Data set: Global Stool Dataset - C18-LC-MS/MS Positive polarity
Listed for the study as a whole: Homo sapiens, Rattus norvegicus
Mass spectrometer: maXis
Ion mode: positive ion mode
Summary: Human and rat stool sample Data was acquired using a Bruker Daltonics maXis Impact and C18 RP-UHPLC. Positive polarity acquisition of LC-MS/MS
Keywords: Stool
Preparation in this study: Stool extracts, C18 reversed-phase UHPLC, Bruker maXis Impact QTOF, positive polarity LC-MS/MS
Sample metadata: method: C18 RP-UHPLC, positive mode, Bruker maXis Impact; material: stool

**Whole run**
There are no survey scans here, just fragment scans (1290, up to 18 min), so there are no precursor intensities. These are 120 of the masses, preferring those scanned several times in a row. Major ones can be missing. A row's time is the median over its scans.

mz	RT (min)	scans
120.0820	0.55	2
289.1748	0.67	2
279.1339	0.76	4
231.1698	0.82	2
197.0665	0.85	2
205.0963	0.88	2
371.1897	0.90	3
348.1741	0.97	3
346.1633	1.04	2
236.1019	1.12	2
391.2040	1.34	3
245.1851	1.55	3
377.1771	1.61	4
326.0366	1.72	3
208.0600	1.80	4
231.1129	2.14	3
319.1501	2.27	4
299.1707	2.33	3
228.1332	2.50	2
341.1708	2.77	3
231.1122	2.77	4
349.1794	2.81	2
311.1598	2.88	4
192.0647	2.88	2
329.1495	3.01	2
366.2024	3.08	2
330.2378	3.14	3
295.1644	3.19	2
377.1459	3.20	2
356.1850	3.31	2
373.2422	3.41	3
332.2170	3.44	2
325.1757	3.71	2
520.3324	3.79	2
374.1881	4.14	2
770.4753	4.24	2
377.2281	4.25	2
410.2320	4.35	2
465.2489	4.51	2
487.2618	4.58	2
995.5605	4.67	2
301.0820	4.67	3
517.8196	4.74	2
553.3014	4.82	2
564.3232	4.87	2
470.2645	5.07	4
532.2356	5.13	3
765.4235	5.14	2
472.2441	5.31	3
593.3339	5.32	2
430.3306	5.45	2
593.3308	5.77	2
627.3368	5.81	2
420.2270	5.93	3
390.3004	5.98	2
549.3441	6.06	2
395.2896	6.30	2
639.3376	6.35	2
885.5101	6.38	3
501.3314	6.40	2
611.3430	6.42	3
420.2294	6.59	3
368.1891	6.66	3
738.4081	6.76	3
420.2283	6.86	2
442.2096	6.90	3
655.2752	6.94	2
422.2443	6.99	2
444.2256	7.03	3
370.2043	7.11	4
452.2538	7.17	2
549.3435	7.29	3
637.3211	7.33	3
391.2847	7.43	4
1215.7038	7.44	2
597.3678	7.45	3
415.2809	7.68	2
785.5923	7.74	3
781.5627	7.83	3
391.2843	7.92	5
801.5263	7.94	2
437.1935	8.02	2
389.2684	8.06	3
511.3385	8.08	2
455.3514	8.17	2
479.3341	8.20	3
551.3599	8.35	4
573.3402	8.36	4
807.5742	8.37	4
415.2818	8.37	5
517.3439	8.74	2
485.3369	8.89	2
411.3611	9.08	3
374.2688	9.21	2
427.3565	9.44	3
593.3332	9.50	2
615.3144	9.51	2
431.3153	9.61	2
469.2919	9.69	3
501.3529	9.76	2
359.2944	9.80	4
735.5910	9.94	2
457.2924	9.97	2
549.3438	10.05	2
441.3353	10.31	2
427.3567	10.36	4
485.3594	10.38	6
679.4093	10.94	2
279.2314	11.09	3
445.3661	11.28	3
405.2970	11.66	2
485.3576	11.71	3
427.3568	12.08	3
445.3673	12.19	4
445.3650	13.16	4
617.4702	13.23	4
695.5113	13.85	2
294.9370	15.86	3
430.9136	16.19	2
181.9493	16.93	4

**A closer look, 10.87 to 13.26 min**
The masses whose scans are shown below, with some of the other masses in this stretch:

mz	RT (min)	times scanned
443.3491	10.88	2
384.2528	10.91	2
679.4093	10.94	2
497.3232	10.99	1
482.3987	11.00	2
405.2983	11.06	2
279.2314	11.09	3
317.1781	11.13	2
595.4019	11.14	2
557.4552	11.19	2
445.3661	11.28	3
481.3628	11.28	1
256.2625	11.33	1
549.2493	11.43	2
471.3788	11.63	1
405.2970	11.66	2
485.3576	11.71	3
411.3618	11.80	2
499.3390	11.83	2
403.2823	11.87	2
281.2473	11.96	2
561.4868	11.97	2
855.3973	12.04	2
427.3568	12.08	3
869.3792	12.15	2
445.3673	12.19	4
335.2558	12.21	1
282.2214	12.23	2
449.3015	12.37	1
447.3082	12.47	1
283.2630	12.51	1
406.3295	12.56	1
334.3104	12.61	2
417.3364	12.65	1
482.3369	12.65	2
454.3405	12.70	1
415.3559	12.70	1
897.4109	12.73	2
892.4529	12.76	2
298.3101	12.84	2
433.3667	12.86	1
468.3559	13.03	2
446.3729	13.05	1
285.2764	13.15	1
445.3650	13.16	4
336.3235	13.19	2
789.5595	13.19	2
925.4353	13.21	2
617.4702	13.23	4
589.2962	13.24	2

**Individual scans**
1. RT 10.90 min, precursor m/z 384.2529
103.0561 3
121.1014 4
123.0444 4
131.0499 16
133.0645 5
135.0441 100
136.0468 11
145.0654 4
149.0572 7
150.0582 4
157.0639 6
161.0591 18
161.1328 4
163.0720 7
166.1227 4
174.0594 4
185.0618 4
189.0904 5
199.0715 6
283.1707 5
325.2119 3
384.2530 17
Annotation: Level 3: C24H33NO3 | [M+H]+ | guineensine or isomer | CC(C)CNC(=O)C=CC=CCCCCCCC=Cc1ccc2c(c1)OCO2 Chain, branch and double-bond positions are not determined.
Peak formulas, by exact mass: 123.0444 C7H7O2+ | 131.0499 C9H7O+ | 133.0645 C9H9O+ | 135.0441 C8H7O2+ | 145.0654 C10H9O+ | 157.0639 C11H9O+ | 161.0591 C10H9O2+ | 166.1227 C10H16NO+ | 189.0904 C12H13O2+ | 384.2530 C24H34NO3+ precursor

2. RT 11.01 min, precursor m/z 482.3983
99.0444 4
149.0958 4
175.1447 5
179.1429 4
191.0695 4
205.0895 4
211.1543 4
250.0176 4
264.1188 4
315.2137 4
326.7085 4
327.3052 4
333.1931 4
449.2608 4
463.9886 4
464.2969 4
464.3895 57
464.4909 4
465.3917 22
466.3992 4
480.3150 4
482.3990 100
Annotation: Losses from the precursor: H2O to 464.3895. Low-mass fragments fit 99.0444 C5H7O2+.

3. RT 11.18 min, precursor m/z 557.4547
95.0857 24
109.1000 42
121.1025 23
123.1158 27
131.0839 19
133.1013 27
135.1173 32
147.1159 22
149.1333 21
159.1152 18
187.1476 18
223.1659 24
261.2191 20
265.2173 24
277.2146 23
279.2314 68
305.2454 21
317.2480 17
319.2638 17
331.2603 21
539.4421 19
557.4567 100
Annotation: Tentative composition C36H61O4+. Confidence 0.80.
Peak formulas, by exact mass: 95.0857 C7H11+ | 109.1000 C8H13+ | 123.1158 C9H15+ | 133.1013 C10H13+ | 135.1173 C10H15+ | 147.1159 C11H15+ | 187.1476 C14H19+ | 261.2191 C18H29O+ | 265.2173 C17H29O2+ | 277.2146 C18H29O2+ | 279.2314 C18H31O2+ | 305.2454 C20H33O2+ | 317.2480 C21H33O2+ | 319.2638 C21H35O2+ | 331.2603 C22H35O2+ | 539.4421 C36H59O3+ (H2O lost) | 557.4567 C36H61O4+ precursor

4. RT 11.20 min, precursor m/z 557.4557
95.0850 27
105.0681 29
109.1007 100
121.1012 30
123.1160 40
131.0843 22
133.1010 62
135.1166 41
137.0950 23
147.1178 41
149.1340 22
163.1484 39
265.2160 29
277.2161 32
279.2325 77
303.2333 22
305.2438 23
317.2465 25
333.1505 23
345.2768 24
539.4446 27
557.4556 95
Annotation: Ion formula C36H61O4+; adduct and structure open. Confidence 0.93.
Peak formulas, by exact mass: 95.0850 C7H11+ | 109.1007 C8H13+ | 121.1012 C9H13+ | 123.1160 C9H15+ | 131.0843 C10H11+ | 133.1010 C10H13+ | 135.1166 C10H15+ | 137.0950 C9H13O+ | 163.1484 C12H19+ | 265.2160 C17H29O2+ | 277.2161 C18H29O2+ | 279.2325 C18H31O2+ | 303.2333 C20H31O2+ | 317.2465 C21H33O2+ | 345.2768 C23H37O2+ | 539.4446 C36H59O3+ (H2O lost) | 557.4556 C36H61O4+ precursor

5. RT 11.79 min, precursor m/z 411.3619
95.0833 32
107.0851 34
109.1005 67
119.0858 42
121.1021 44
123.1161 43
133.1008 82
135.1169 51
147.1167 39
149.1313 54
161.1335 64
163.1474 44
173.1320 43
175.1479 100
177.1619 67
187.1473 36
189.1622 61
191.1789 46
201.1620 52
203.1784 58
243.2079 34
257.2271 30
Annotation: Likely formula C29H46O ([M+H]+, ion C29H47O+). Confidence 0.82.
Peak formulas, by exact mass: 107.0851 C8H11+ | 109.1005 C8H13+ | 119.0858 C9H11+ | 121.1021 C9H13+ | 123.1161 C9H15+ | 133.1008 C10H13+ | 135.1169 C10H15+ | 147.1167 C11H15+ | 149.1313 C11H17+ | 163.1474 C12H19+ | 173.1320 C13H17+ | 175.1479 C13H19+ | 187.1473 C14H19+ | 189.1622 C14H21+ | 191.1789 C14H23+ | 201.1620 C15H21+ | 203.1784 C15H23+ | 257.2271 C19H29+
Structure candidates for C29H46O [M+H]+, most likely first: CC1(C)CCC2CCC3(C)C(=CCC4C5(C)CCC(=O)C(C)(C)C5CCC43C)C2C1, p=29% | CC1CCC2(C)CCC3(C)C(=CCC4C5(C)CCC(=O)C(C)C5CCC43C)C2C1C, p=3% | other, p=68%

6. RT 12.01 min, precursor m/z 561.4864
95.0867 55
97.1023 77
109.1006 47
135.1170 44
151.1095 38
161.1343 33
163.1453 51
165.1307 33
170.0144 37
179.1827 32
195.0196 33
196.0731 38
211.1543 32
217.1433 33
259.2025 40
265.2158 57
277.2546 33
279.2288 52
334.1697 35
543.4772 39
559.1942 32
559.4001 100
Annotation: Tentative composition C36H65O4+. A better scan would help confirm this.

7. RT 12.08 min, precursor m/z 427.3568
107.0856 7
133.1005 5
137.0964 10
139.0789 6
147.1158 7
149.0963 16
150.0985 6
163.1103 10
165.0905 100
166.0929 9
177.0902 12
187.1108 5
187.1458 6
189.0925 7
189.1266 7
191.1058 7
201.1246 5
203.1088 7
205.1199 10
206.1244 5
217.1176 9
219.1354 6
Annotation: Ion formula C29H47O2+; adduct and structure open. Confidence 0.94.
Peak formulas, by exact mass: 107.0856 C8H11+ | 133.1005 C10H13+ | 137.0964 C9H13O+ | 147.1158 C11H15+ | 149.0963 C10H13O+ | 163.1103 C11H15O+ | 165.0905 C10H13O2+ | 177.0902 C11H13O2+ | 187.1108 C13H15O+ | 189.1266 C13H17O+ | 191.1058 C12H15O2+
Structure candidates for C29H46O2 [M+H]+, most likely first: CC(C)=CCCC(C)=CCCC(C)CCCC1(C)CCc2c(C)c(O)c(C)c(C)c2O1, p=48% | other, p=52%

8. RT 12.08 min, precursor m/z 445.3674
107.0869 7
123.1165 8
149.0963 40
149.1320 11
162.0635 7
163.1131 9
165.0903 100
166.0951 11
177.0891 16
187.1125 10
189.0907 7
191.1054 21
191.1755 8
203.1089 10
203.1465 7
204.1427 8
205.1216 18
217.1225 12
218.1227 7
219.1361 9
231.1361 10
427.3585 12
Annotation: Ion formula C29H49O3+; adduct and structure open. Confidence 1.00.
Peak formulas, by exact mass: 123.1165 C9H15+ | 149.0963 C10H13O+ | 149.1320 C11H17+ | 165.0903 C10H13O2+ | 187.1125 C13H15O+ | 189.0907 C12H13O2+ | 191.1054 C12H15O2+ | 205.1216 C13H17O2+ | 217.1225 C14H17O2+ | 219.1361 C14H19O2+ | 231.1361 C15H19O2+ | 427.3585 C29H47O2+ (H2O lost)

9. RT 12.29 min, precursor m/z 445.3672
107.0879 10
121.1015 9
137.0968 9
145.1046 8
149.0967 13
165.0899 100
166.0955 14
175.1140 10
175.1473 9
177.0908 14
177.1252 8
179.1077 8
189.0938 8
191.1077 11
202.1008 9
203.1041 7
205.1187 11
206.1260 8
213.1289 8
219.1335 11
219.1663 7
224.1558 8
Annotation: Ion formula C29H49O3+; adduct and structure open. Confidence 0.95.
Peak formulas, by exact mass: 121.1015 C9H13+ | 137.0968 C9H13O+ | 149.0967 C10H13O+ | 165.0899 C10H13O2+ | 175.1473 C13H19+ | 177.0908 C11H13O2+

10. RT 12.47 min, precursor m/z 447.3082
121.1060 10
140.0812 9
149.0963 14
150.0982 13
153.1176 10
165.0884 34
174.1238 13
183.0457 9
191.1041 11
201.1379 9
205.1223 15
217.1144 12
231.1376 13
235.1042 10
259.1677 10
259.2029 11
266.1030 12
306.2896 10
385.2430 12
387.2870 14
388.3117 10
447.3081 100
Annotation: Losses from the precursor: C2H4O2 to 387.2870, C2H8NO4P to 306.2896. Low-mass fragments fit 149.0963 C10H13O+.

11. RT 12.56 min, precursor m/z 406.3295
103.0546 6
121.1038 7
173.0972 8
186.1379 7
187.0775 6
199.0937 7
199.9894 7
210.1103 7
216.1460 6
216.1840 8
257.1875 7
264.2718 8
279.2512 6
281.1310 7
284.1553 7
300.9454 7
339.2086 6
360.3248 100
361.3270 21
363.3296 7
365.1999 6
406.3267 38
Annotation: Tentative composition C25H44NO3+. Confidence 0.55.
Peak formulas, by exact mass: 103.0546 C8H7+ | 360.3248 C24H42NO+ (CH2O2 lost) | 406.3267 C25H44NO3+ precursor

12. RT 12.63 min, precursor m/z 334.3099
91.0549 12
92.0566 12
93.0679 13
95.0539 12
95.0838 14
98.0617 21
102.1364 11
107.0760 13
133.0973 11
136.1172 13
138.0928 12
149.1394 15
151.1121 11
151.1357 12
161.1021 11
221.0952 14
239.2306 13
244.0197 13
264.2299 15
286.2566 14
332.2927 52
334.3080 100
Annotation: Tentative composition C22H40NO+. Much of the strong signal is not assigned to this ion.

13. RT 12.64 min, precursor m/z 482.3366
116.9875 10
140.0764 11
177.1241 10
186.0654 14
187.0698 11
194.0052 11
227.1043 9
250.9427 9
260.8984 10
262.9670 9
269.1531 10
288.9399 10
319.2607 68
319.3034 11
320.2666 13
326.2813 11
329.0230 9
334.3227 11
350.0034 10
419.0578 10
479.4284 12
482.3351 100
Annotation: No annotation.

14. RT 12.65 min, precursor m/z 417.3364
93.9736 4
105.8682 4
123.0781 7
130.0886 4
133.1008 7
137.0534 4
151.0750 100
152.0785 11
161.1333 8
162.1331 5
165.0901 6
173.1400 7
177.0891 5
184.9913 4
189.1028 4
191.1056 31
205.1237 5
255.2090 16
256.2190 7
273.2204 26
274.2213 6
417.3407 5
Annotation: Ion formula C27H45O3+; adduct and structure open. A better scan would help confirm this. Confidence 0.94.
Peak formulas, by exact mass: 133.1008 C10H13+ | 151.0750 C9H11O2+ | 161.1333 C12H17+ | 165.0901 C10H13O2+ | 191.1056 C12H15O2+ | 255.2090 C19H27+ | 273.2204 C19H29O+
Structure candidates for C27H44O3 [M+H]+, most likely first: Tigogenin, CC1CCC2(OC1)OC1CC3C4CCC5CC(O)CCC5(C)C4CCC3(C)C1C2C, p=21% | CC1=C(CCC(C)CO)OC2CC3C4CCC5CC(O)CCC5(C)C4CCC3(C)C12, p=15% | CC1CCC2(OC1)OC1CC3C4CCC5CCC(O)CC5(C)C4CCC3(C)C1C2C, p=6% | CC1CCC2(OC1)OC1CC3C4CCC5CCCCC5(C)C4CC(O)C3(C)C1C2C, p=5% | CC1COC2(CC3C(CC4C5CCC6CC(O)CCC6(C)C5CCC34C)O2)C(C)C1, p=3% | other, p=50%

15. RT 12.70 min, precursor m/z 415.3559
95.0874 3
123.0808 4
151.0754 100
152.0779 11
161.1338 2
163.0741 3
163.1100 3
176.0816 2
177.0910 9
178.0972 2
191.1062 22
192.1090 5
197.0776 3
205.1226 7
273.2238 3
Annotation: Tentative composition C28H47O2+. Confidence 0.87.
Peak formulas, by exact mass: 123.0808 C8H11O+ | 151.0754 C9H11O2+ | 177.0910 C11H13O2+ | 191.1062 C12H15O2+ | 205.1226 C13H17O2+
Structure candidates for C28H46O2 [M+H]+, most likely first: CC(C)=CCCC(C)CCCC(C)CCCC1(C)CCc2cc(O)c(C)c(C)c2O1, p=28% | CC(C)=CCCC(C)CCCC(C)CCCC1(C)CCc2c(C)c(O)cc(C)c2O1, p=13% | other, p=59%

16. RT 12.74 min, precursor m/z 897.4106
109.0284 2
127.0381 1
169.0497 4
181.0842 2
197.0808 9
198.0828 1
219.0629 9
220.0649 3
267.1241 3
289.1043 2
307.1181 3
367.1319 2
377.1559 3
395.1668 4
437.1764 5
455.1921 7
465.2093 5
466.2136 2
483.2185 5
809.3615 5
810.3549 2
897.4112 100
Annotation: Likely formula C42H66O19 ([M+Na]+, ion C42H66NaO19+). Confidence 0.82. Likely class: Organooxygen compounds. A better scan would help confirm this.
Peak formulas, by exact mass: 109.0284 C6H5O2+ | 127.0381 C6H7O3+ | 169.0497 C8H9O4+ | 197.0808 C10H13O4+ | 219.0629 C10H12NaO4+ | 267.1241 C14H19O5+ | 307.1181 C16H19O6+ | 455.1921 C22H31O10+ | 809.3615 C40H57O17+ | 897.4112 C42H66NaO19+ precursor
Structure candidates for C42H66O19 [M+Na]+, most likely first: CC(=O)OC1C(OC(=O)C(C)C)C(COC(=O)C(C)C)OC1(COC(=O)C(C)C)OC1OC(COC(=O)C(C)C)C(OC(=O)C(C)C)C(OC(=O)C(C)C)C1OC(=O)C(C)C, p=8% | CC(=O)OCC1OC(OC2OC(COC(=O)C(C)C)C(OC(=O)C(C)C)C(OC(=O)C(C)C)C2OC(=O)C(C)C)C(OC(=O)C(C)C)C(OC(=O)C(C)C)C1OC(=O)C(C)C, p=7% | CC(=O)OC1C(COC(=O)C(C)C)OC(OC2OC(COC(=O)C(C)C)C(OC(=O)C(C)C)C(OC(=O)C(C)C)C2OC(=O)C(C)C)C(OC(=O)C(C)C)C1OC(=O)C(C)C, p=6% | other, p=79%

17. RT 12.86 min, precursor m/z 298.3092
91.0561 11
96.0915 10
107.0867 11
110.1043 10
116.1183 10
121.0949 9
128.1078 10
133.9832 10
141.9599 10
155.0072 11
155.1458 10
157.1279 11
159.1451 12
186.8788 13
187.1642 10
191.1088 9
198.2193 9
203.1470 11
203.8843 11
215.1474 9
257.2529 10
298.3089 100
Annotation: Tentative composition C19H40NO+. A better scan would help confirm this.

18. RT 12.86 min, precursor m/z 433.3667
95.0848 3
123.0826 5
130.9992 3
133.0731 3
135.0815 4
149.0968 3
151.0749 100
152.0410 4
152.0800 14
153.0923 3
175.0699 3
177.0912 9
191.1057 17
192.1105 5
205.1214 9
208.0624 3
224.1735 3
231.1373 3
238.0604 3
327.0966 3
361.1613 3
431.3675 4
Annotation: Likely formula C28H48O3 ([M+H]+, ion C28H49O3+). A better scan would help confirm this. Confidence 0.72.
Peak formulas, by exact mass: 151.0749 C9H11O2+ | 177.0912 C11H13O2+ | 191.1057 C12H15O2+ | 205.1214 C13H17O2+
Structure candidates for C28H48O3 [M+H]+, most likely first: 13'-Hydroxy-gamma-tocopherol, Cc1c(O)cc2c(c1C)OC(C)(CCCC(C)CCCC(C)CCCC(C)CO)CC2, p=17% | other, p=83%

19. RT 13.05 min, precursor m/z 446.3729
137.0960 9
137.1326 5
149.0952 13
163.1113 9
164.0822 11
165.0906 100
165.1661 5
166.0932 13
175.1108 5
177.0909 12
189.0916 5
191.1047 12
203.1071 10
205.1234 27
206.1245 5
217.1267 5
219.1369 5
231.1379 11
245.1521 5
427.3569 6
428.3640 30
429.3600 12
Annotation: Tentative composition C29H49O3+. What was isolated is the M+1 isotope of that ion. Confidence 0.71.

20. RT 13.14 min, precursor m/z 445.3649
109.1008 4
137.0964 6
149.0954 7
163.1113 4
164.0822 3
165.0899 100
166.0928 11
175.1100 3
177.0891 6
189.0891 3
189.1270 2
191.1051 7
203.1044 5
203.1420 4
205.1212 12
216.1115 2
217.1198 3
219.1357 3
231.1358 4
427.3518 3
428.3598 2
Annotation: Ion formula C29H49O3+; adduct and structure open. Confidence 1.00.
Peak formulas, by exact mass: 137.0964 C9H13O+ | 149.0954 C10H13O+ | 163.1113 C11H15O+ | 165.0899 C10H13O2+ | 191.1051 C12H15O2+ | 205.1212 C13H17O2+
Structure candidates for C29H48O3 [M+H]+, most likely first: Cc1c(C)c2c(c(C)c1O)CC(=O)C(C)(CCCC(C)CCCC(C)CCCC(C)C)O2, p=7% | Cc1c(C)c2c(c(C)c1O)CCC(C)(CCCC(C)CCCC(C)CCCC(C)C=O)O2 (in silico), p=5% | other, p=88%

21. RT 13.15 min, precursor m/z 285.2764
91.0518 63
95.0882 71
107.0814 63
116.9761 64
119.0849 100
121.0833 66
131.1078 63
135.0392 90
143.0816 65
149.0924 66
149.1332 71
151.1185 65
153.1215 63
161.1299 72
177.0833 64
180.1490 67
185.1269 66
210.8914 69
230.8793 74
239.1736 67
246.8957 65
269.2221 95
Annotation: Tentative composition C18H37O2+. A better scan would help confirm this. Much of the strong signal is not assigned to this ion.

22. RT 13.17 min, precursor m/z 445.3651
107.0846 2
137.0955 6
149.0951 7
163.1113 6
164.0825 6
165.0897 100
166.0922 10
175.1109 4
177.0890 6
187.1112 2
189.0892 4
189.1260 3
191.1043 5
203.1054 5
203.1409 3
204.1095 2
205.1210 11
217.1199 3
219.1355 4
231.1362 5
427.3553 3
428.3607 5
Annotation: Ion formula C29H49O3+; adduct and structure open. Confidence 1.00. Likely class: Prenol lipids.
Peak formulas, by exact mass: 137.0955 C9H13O+ | 149.0951 C10H13O+ | 163.1113 C11H15O+ | 165.0897 C10H13O2+ | 189.0892 C12H13O2+ | 203.1054 C13H15O2+ | 205.1210 C13H17O2+ | 231.1362 C15H19O2+
Structure candidates for C29H48O3 [M+H]+, most likely first: Cc1c(C)c2c(c(C)c1O)CC(=O)C(C)(CCCC(C)CCCC(C)CCCC(C)C)O2, p=7% | Cc1c(C)c2c(c(C)c1O)CCC(C)(CCCC(C)CCCC(C)CCCC(C)C=O)O2 (in silico), p=5% | other, p=88%

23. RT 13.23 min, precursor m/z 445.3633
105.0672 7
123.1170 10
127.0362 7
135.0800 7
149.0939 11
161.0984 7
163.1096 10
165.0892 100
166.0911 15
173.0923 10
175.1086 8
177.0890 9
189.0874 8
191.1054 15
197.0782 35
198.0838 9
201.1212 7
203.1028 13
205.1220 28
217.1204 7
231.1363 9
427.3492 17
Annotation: Low-mass fragments fit 123.1170 C9H15+.

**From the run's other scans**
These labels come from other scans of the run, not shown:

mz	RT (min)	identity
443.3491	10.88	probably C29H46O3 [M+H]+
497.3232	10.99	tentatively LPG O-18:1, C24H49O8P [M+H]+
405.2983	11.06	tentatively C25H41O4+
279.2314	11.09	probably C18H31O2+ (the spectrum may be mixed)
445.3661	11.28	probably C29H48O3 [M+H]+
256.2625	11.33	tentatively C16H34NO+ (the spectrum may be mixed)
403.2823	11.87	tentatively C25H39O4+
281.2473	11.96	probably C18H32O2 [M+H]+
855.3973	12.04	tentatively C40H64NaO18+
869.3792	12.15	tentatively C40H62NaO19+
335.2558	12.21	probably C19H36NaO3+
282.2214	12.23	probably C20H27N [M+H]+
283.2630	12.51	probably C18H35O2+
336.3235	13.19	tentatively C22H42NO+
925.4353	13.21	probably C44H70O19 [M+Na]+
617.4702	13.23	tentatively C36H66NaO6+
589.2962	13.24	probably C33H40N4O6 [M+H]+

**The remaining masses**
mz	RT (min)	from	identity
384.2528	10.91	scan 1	tentatively guineensine or an isomer, C24H33NO3 [M+H]+
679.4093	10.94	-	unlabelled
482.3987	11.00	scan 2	unlabelled
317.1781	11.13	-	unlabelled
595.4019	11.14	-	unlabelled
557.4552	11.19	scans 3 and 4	tentatively C36H61O4+
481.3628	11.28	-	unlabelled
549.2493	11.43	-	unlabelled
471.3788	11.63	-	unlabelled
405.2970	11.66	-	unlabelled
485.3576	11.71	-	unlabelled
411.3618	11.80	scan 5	probably C29H46O [M+H]+
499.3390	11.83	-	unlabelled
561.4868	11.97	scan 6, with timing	probably [2M+H]+ of the molecule that gives 281.2473 (C18H32O2)
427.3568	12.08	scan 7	C29H47O2+
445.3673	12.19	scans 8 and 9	C29H49O3+
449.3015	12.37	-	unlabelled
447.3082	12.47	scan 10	unlabelled
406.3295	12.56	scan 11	tentatively C25H44NO3+
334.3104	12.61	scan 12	tentatively C22H40NO+ (the spectrum may be mixed)
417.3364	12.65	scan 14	probably C27H45O3+
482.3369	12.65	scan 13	unlabelled
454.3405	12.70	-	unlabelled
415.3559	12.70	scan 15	tentatively C28H47O2+
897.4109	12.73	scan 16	probably C42H66O19 [M+Na]+
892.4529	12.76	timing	probably [M+NH4]+ of the molecule that gives 897.4109 (C42H66O19)
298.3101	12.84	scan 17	tentatively C19H40NO+
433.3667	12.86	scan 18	probably C28H48O3 [M+H]+
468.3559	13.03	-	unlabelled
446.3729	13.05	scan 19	perhaps an isotope peak of C29H49O3+
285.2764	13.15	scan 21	tentatively C18H37O2+ (the spectrum may be mixed)
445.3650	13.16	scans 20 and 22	C29H49O3+
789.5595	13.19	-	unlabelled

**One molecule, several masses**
- At 11.96 min, 2 masses probably come from one molecule, C18H32O2: 281.2473 [M+H]+ and 561.4868 [2M+H]+.
- At 12.73 min, 2 masses probably come from one molecule, C42H66O19: 897.4109 [M+Na]+ and 892.4529 [M+NH4]+.